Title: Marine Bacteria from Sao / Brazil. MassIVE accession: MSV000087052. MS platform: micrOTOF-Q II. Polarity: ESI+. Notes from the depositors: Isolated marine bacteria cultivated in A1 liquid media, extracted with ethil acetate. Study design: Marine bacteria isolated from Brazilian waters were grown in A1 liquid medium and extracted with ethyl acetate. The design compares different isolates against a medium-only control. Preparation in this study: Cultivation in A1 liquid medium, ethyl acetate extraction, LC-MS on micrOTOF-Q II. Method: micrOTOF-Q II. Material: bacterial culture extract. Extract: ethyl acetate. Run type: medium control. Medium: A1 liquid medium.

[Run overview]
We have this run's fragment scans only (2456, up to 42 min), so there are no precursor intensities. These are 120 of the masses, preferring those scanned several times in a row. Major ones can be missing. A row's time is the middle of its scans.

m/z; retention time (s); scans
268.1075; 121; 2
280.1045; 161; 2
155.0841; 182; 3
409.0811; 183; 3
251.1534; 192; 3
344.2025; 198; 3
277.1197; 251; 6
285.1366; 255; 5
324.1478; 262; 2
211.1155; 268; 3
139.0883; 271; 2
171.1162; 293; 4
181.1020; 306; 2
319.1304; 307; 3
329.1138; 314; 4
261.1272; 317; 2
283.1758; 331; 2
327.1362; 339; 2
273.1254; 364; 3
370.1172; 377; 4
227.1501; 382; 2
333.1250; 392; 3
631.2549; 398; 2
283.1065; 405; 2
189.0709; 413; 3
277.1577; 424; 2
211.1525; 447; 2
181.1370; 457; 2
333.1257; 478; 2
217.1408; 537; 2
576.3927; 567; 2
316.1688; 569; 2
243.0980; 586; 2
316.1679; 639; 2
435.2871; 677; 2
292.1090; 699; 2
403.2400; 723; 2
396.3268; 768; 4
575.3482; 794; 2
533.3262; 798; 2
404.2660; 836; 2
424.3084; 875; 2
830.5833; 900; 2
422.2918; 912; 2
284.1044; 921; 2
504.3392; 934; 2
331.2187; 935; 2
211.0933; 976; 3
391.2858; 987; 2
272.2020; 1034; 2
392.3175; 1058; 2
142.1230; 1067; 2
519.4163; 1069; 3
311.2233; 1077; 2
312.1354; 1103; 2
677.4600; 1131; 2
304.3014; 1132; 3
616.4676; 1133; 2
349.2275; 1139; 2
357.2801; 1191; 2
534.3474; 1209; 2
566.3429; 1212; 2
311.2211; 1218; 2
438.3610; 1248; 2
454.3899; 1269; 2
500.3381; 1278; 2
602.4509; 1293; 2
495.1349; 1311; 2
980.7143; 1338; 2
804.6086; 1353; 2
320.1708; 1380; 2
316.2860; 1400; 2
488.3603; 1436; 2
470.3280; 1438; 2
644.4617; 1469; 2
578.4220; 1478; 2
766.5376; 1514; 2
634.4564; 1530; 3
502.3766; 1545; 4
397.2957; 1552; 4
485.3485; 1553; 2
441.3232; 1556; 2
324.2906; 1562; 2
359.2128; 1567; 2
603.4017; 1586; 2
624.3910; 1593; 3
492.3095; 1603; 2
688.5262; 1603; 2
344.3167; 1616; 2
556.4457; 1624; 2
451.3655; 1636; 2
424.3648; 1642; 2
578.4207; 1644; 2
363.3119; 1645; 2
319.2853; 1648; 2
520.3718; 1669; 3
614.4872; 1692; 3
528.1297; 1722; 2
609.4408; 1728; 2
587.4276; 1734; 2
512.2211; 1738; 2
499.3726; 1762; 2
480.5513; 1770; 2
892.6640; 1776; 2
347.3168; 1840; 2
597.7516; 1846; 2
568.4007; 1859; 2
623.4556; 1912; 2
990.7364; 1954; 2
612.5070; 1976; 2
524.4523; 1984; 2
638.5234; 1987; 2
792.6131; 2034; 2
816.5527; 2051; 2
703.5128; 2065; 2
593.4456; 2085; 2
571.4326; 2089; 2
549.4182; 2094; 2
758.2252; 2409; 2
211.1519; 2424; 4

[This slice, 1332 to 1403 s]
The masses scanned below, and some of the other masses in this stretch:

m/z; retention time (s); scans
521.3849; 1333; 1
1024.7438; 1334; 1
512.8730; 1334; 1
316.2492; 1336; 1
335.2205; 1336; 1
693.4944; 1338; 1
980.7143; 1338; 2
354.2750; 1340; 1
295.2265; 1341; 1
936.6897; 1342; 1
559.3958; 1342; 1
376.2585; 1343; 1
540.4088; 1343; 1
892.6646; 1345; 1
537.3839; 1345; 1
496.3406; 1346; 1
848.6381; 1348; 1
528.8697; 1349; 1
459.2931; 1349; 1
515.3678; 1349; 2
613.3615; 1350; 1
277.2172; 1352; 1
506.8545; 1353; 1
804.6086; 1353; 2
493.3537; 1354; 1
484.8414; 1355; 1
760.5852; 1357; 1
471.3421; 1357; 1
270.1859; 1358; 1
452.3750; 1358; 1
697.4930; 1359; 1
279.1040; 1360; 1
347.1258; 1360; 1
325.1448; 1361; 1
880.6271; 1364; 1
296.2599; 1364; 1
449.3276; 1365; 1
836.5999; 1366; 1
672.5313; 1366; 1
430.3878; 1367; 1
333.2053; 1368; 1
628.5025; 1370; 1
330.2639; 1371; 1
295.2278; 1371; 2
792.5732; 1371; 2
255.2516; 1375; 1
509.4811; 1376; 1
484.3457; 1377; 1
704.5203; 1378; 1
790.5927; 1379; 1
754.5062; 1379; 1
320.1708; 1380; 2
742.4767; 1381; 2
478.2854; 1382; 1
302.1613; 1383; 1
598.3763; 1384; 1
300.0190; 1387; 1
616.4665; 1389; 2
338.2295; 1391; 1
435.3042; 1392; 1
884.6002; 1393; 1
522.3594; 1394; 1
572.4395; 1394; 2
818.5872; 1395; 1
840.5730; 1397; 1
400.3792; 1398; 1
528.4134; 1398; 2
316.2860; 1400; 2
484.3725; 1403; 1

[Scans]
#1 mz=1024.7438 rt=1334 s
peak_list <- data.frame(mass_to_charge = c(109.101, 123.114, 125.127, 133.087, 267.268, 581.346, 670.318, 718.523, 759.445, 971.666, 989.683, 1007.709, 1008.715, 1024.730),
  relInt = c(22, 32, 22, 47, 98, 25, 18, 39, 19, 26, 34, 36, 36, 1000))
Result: Losses from the precursor: NH3 to 1007.709. By mass alone: 109.101 C8H13+. No confident formula. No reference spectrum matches.

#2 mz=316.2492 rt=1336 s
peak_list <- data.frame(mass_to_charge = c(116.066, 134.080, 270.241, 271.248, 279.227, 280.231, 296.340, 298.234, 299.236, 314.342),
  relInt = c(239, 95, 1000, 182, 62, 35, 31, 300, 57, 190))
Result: Composition C17H34NO4+; not identified further.
Peak assignments: 298.234 = C17H32NO3+ loss of H2O; 270.241 = C16H32NO2+ loss of CH2O2; 134.080 = C5H12NO3+

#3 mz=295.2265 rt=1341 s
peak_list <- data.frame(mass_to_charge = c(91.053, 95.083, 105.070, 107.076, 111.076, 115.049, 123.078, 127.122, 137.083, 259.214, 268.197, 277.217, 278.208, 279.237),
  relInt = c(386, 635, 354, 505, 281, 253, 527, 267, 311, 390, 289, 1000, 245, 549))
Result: Tentative composition C18H31O3+. Some main peaks are unassigned, so the spectrum may be mixed.

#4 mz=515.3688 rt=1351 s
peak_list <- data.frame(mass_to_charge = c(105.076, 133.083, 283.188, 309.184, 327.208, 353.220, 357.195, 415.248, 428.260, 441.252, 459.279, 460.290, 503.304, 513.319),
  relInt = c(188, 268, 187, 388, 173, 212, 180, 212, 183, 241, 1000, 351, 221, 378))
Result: No confident formula. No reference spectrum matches.

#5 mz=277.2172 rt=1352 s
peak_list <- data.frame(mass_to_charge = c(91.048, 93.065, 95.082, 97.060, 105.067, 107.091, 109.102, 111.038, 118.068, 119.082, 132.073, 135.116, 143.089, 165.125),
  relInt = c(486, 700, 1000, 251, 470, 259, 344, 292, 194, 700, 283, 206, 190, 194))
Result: Tentative composition C18H29O2+. Some main peaks are unassigned, so the spectrum may be mixed.

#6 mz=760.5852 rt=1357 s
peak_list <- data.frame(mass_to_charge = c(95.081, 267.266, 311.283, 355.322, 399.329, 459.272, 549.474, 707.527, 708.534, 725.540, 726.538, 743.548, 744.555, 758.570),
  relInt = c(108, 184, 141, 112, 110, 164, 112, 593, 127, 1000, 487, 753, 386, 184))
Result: Losses from the precursor: NH3 to 743.548, H2O + NH3 to 725.540. No confident formula. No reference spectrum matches.

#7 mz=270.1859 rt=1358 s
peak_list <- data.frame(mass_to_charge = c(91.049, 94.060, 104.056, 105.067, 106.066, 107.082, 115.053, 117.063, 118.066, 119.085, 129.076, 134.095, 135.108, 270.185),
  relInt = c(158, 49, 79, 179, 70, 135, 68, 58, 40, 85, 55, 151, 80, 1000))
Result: Tentative composition C18H24NO+.

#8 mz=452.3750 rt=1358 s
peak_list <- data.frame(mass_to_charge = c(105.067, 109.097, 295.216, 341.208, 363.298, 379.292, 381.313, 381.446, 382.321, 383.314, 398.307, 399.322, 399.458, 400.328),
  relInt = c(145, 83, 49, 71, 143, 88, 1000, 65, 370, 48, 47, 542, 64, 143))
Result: Tentative composition C27H50NO4+.
Peak assignments: 399.322 = C27H43O2+ loss of 2 H2O + NH3; 383.314 = C23H43O4+ loss of C4H7N; 381.313 = C27H41O+
Candidates for C27H46O4 [M+NH4]+, with the chance of each: 0.04 7alpha,12alpha,24-trihydroxy-5beta-cholestan-3-one, CC(C)C(O)CCC(C)C1CCC2C3C(O)CC4CC(=O)CCC4(C)C3CC(O)C12C; 0.04 5alpha-Cholest-25-ene-3alpha,7alpha,12alpha,26-tetrol, CC(=CO)CCCC(C)C1CCC2C3C(O)CC4CC(O)CCC4(C)C3CC(O)C12C; 0.03 3alpha,12alpha,25-Trihydroxy-5beta-cholestan-7-one, CC(CCCC(C)(C)O)C1CCC2C3C(=O)CC4CC(O)CCC4(C)C3CC(O)C12C; 0.89 other

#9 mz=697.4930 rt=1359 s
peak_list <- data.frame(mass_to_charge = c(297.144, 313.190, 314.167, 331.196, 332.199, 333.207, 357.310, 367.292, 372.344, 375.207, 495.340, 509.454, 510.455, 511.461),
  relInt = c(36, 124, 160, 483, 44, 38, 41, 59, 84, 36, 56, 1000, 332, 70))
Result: Ranked ion formulas (unconfirmed): C40H65N4O6+, score 0.18. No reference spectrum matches.

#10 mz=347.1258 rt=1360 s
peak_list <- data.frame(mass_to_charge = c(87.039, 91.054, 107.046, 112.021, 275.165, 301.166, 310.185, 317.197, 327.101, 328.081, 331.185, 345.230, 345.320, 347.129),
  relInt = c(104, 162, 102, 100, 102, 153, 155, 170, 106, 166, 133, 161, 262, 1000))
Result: By mass alone: 91.054 C7H7+. Often a marker: 91.054 (benzyl or tropylium); isomers are possible. No confident formula. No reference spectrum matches.

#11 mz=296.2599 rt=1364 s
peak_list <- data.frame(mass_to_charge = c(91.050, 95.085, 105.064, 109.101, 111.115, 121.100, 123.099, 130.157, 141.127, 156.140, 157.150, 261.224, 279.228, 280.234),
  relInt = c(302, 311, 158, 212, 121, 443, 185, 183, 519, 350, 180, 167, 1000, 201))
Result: Composition C18H34NO2+; not identified further.
Peak assignments: 279.228 = C18H31O2+ loss of NH3; 141.127 = C9H17O+; 130.157 = C8H20N+; 121.100 = C9H13+; 111.115 = C8H15+; 109.101 = C8H13+; 95.085 = C7H11+

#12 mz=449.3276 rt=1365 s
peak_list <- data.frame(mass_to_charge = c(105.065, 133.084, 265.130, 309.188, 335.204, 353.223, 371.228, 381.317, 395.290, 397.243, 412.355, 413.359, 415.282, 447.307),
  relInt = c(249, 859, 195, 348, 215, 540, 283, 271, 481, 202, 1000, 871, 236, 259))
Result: Losses from the precursor: 3 H2O to 395.290. By mass alone: 105.065 C3H9N2O2+. No confident formula. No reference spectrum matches.

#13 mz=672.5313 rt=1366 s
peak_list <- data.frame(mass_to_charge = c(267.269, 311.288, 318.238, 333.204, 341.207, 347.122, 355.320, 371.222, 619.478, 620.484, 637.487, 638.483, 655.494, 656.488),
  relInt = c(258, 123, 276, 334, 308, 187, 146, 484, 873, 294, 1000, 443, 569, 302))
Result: Losses from the precursor: NH3 to 655.494, H2O + NH3 to 637.487. No confident formula. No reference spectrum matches.

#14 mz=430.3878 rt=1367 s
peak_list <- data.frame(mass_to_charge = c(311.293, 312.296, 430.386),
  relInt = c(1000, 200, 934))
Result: Tentatively bis(2-hydroxyethyl)-methyl-(2-octadecanoyloxyethyl)azanium, CCCCCCCCCCCCCCCCCC(=O)OCC[N+](C)(CCO)CCO or a related isomer (C25H52NO4, [M]+).
Peak assignments: 430.386 = precursor; 311.293 = C20H39O2+

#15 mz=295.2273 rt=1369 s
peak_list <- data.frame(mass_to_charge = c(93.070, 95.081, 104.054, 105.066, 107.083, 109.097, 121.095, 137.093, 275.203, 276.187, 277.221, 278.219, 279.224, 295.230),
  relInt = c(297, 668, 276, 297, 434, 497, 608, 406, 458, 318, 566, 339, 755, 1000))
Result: By mass alone: 93.070 C7H9+. No confident formula. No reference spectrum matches.

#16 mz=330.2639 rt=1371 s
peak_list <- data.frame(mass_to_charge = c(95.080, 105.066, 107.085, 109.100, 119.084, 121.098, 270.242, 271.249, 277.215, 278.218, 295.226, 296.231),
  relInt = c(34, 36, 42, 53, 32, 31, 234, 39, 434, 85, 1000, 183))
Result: Composition C18H36NO4+; not identified further.
Peak assignments: 295.226 = C18H31O3+ loss of H2O + NH3; 277.215 = C18H29O2+ loss of 2 H2O + NH3; 270.242 = C16H32NO2+ loss of C2H4O2; 109.100 = C8H13+; 107.085 = C8H11+

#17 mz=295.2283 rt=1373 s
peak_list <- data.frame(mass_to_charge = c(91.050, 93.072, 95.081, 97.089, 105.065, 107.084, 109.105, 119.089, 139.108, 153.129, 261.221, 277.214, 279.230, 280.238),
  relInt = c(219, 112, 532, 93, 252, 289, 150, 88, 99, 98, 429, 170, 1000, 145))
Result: Tentative composition C18H31O3+.

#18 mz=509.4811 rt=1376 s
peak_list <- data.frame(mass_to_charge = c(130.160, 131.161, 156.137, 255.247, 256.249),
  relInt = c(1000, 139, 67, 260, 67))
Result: Composition C30H61N4O2+; not identified further.
Peak assignments: 156.137 = C9H18NO+; 130.160 = C8H20N+
Candidates for C15H30N2O [2M+H]+, with the chance of each: 0.15 1,1-dibutyl-3-cyclohexylurea, CCCCN(CCCC)C(=O)NC1CCCCC1; 0.05 3-cyclohexyl-1,1-bis(2-methylpropyl)urea, CC(C)CN(CC(C)C)C(=O)NC1CCCCC1; 0.80 other

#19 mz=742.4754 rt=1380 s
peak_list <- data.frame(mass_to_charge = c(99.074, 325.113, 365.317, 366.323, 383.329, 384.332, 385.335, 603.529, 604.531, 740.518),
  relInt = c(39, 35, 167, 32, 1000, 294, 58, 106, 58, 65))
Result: Likely formula C39H64O12 ([M+NH4]+, ion C39H68NO12+). Class: Steroids and steroid derivatives.
Peak assignments: 383.329 = C27H43O+; 365.317 = C27H41+
Candidates for C39H64O12 [M+NH4]+, with the chance of each: 0.24 1-Hydroxyvitamin D3 cellobioside, C=C1C(=CC=C2CCCC3(C)C2CCC3C(C)CCCC(C)C)CC(OC2OC(CO)C(OC3OC(CO)C(O)C(O)C3O)C(O)C2O)CC1O; 0.76 other

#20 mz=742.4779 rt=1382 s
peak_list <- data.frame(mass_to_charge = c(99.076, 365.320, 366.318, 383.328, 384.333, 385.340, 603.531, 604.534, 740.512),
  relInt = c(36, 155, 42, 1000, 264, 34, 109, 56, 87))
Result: Likely formula C39H64O12 ([M+NH4]+, ion C39H68NO12+).
Peak assignments: 383.328 = C27H43O+; 365.320 = C27H41+
Candidates for C39H64O12 [M+NH4]+, with the chance of each: 0.24 1-Hydroxyvitamin D3 cellobioside, C=C1C(=CC=C2CCCC3(C)C2CCC3C(C)CCCC(C)C)CC(OC2OC(CO)C(OC3OC(CO)C(O)C(O)C3O)C(O)C2O)CC1O; 0.76 other

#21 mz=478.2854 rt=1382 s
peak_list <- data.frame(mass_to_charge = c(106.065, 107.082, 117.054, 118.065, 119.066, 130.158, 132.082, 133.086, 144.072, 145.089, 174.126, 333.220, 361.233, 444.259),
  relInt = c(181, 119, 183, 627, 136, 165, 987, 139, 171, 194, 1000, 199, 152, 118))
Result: By mass alone: 130.158 C8H20N+, 118.065 C8H8N+, 117.054 C5H9O3+, 106.065 C7H8N+. No confident formula. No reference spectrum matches.

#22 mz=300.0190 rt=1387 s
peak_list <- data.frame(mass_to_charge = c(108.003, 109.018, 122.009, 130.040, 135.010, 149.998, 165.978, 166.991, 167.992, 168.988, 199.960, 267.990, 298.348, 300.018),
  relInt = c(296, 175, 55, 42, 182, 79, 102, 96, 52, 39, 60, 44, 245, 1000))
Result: Losses from the precursor: CH4O to 267.990. No confident formula. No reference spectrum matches.

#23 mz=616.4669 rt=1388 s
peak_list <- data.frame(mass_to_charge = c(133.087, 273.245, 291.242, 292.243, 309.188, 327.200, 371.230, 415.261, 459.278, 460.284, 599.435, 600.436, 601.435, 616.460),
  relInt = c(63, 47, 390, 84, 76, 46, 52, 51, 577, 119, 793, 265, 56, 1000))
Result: Composition C30H66NO11+; not identified further. A better scan would help confirm this.
Peak assignments: 616.460 = precursor; 599.435 = C30H63O11+ loss of NH3; 459.278 = C20H43O11+; 327.200 = C14H31O8+; 309.188 = C14H29O7+; 133.087 = C6H13O3+

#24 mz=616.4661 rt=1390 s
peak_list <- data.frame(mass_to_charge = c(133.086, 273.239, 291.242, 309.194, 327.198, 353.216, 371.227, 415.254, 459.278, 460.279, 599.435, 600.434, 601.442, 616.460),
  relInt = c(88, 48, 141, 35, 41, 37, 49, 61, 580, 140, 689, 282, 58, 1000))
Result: Composition C30H66NO11+; not identified further. Class: Organooxygen compounds.
Peak assignments: 616.460 = precursor; 600.434 = C29H62NO11+ loss of CH4; 599.435 = C30H63O11+ loss of NH3; 459.278 = C20H43O11+; 415.254 = C18H39O10+; 371.227 = C16H35O9+; 327.198 = C14H31O8+; 273.239 = C16H33O3+; 133.086 = C6H13O3+

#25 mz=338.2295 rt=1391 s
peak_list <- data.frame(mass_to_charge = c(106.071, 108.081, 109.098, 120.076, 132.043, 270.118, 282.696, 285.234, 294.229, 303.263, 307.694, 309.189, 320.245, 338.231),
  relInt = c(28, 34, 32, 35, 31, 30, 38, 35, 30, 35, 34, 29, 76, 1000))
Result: By mass alone: 108.081 C7H10N+. No confident formula. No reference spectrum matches.

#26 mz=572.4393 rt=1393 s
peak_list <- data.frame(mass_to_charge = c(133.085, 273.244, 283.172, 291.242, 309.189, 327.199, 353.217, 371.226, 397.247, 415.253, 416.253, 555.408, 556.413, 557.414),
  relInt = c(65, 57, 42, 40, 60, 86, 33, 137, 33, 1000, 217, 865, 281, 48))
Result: Likely formula C28H58O10 ([M+NH4]+, ion C28H62NO10+). Class: Organooxygen compounds.
Peak assignments: 555.408 = C28H59O10+ loss of NH3; 415.253 = C18H39O10+; 371.226 = C16H35O9+; 327.199 = C14H31O8+; 309.189 = C14H29O7+; 283.172 = C12H27O7+; 133.085 = C6H13O3+
Candidates for C28H58O10 [M+NH4]+, with the chance of each: 0.49 CCCCCCCCCCOCCOCCOCCOCCOCCOCCOCCOCCOCCO; 0.04 CC(C)CCCCCCCOCCOCCOCCOCCOCCOCCOCCOCCOCCO; 0.47 other

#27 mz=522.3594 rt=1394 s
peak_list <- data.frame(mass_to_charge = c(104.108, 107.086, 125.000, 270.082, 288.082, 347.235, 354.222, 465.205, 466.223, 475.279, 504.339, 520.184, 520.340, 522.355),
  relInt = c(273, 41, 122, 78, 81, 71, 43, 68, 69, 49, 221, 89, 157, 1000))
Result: Tentative composition C26H53NO7P+.

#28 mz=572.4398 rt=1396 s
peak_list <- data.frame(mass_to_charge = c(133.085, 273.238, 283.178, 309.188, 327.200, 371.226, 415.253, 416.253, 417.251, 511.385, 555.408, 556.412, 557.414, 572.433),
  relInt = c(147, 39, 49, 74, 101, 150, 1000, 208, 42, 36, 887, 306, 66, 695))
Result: Likely formula C28H58O10 ([M+NH4]+, ion C28H62NO10+). Class: Organooxygen compounds.
Peak assignments: 572.433 = precursor; 555.408 = C28H59O10+ loss of NH3; 415.253 = C18H39O10+; 371.226 = C16H35O9+; 327.200 = C14H31O8+; 309.188 = C14H29O7+; 133.085 = C6H13O3+
Candidates for C28H58O10 [M+NH4]+, with the chance of each: 0.49 CCCCCCCCCCOCCOCCOCCOCCOCCOCCOCCOCCOCCO; 0.04 CC(C)CCCCCCCOCCOCCOCCOCCOCCOCCOCCOCCOCCO; 0.47 other

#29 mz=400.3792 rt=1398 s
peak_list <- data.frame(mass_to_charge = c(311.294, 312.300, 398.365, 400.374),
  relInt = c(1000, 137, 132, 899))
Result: Ranked ion formulas (unconfirmed): C24H50NO3+, score 0.16. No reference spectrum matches.

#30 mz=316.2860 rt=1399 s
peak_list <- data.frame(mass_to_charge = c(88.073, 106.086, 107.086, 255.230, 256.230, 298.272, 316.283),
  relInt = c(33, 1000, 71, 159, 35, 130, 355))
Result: [M+H]+ of C18H37NO3; probably N,N-bis(2-hydroxyethyl)tetradecanamide, CCCCCCCCCCCCCC(=O)N(CCO)CCO or a near isomer.
Peak assignments: 316.283 = precursor; 298.272 = C18H36NO2+ loss of H2O; 255.230 = C16H31O2+ loss of C2H7NO; 106.086 = C4H12NO2+

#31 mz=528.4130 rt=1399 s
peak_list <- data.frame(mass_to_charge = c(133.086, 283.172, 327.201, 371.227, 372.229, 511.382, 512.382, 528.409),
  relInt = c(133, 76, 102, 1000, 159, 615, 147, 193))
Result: Likely formula C26H54O9 ([M+NH4]+, ion C26H58NO9+). Class: Organooxygen compounds.
Peak assignments: 528.409 = precursor; 511.382 = C26H55O9+ loss of NH3; 371.227 = C16H35O9+; 327.201 = C14H31O8+; 283.172 = C12H27O7+; 133.086 = C6H13O3+
Candidates for C26H54O9 [M+NH4]+, with the chance of each: 0.48 CCCCCCCCCCOCCOCCOCCOCCOCCOCCOCCOCCO; 0.05 CC(C)CCCCCCCOCCOCCOCCOCCOCCOCCOCCOCCO; 0.04 CCCCCC(CCC)COCCOCCOCCOCCOCCOCCOCCOCCO; 0.43 other

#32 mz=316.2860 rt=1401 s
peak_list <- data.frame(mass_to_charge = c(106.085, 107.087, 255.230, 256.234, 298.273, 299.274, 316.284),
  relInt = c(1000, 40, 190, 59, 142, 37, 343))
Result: Composition C18H38NO3+; not identified further.
Peak assignments: 316.284 = precursor; 298.273 = C18H36NO2+ loss of H2O; 255.230 = C16H31O2+ loss of C2H7NO; 106.085 = C4H12NO2+

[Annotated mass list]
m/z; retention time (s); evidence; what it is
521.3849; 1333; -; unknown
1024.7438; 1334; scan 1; unknown
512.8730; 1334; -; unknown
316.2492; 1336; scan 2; C17H34NO4+
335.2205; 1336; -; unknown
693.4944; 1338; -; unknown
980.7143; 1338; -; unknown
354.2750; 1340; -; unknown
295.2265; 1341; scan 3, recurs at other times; tentatively C18H31O3+ (the spectrum may be mixed) (perhaps background, or a peak's tail)
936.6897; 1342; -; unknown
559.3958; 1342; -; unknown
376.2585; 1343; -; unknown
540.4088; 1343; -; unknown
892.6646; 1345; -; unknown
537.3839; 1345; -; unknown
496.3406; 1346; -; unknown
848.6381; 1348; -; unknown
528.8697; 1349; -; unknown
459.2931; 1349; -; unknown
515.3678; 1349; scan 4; unknown
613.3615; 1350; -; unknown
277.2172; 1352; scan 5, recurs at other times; tentatively C18H29O2+ (the spectrum may be mixed) (perhaps background, or a peak's tail)
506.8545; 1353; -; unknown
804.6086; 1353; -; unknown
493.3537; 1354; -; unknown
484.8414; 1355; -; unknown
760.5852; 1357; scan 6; unknown
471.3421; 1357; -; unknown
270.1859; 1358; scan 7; tentatively C18H24NO+
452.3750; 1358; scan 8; tentatively C27H50NO4+
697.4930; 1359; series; likely a PEG-type polymer or detergent, one of a series 44.026 Da apart in neutral mass
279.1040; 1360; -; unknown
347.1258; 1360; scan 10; unknown
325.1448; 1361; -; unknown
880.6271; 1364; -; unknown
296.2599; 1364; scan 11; C18H34NO2+
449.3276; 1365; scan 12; unknown
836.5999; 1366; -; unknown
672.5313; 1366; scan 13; unknown
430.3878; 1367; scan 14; tentatively bis(2-hydroxyethyl)-methyl-(2-octadecanoyloxyethyl)azanium or an isomer, C25H52NO4 [M]+, usually a lab contaminant
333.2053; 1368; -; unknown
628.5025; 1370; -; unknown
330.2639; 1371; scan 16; C18H36NO4+
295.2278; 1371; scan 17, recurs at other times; tentatively C18H31O3+ (perhaps background, or a peak's tail)
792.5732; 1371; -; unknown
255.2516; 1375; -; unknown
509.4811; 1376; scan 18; C30H61N4O2+
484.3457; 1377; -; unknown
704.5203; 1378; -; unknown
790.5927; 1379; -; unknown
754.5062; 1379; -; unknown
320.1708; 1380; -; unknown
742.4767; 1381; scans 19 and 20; probably C39H64O12 [M+NH4]+
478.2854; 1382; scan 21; unknown
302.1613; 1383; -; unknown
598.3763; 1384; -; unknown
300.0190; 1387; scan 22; unknown
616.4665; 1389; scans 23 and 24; probably C30H66NO11+
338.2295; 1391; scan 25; unknown
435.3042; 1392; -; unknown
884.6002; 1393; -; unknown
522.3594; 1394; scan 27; tentatively C26H53NO7P+
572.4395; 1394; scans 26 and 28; probably C28H58O10 [M+NH4]+
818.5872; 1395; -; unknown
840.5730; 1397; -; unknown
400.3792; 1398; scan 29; unknown
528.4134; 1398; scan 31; probably C26H54O9 [M+NH4]+
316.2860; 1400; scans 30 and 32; likely N,N-bis(2-hydroxyethyl)tetradecanamide or an isomer, C18H37NO3 [M+H]+, usually a lab contaminant
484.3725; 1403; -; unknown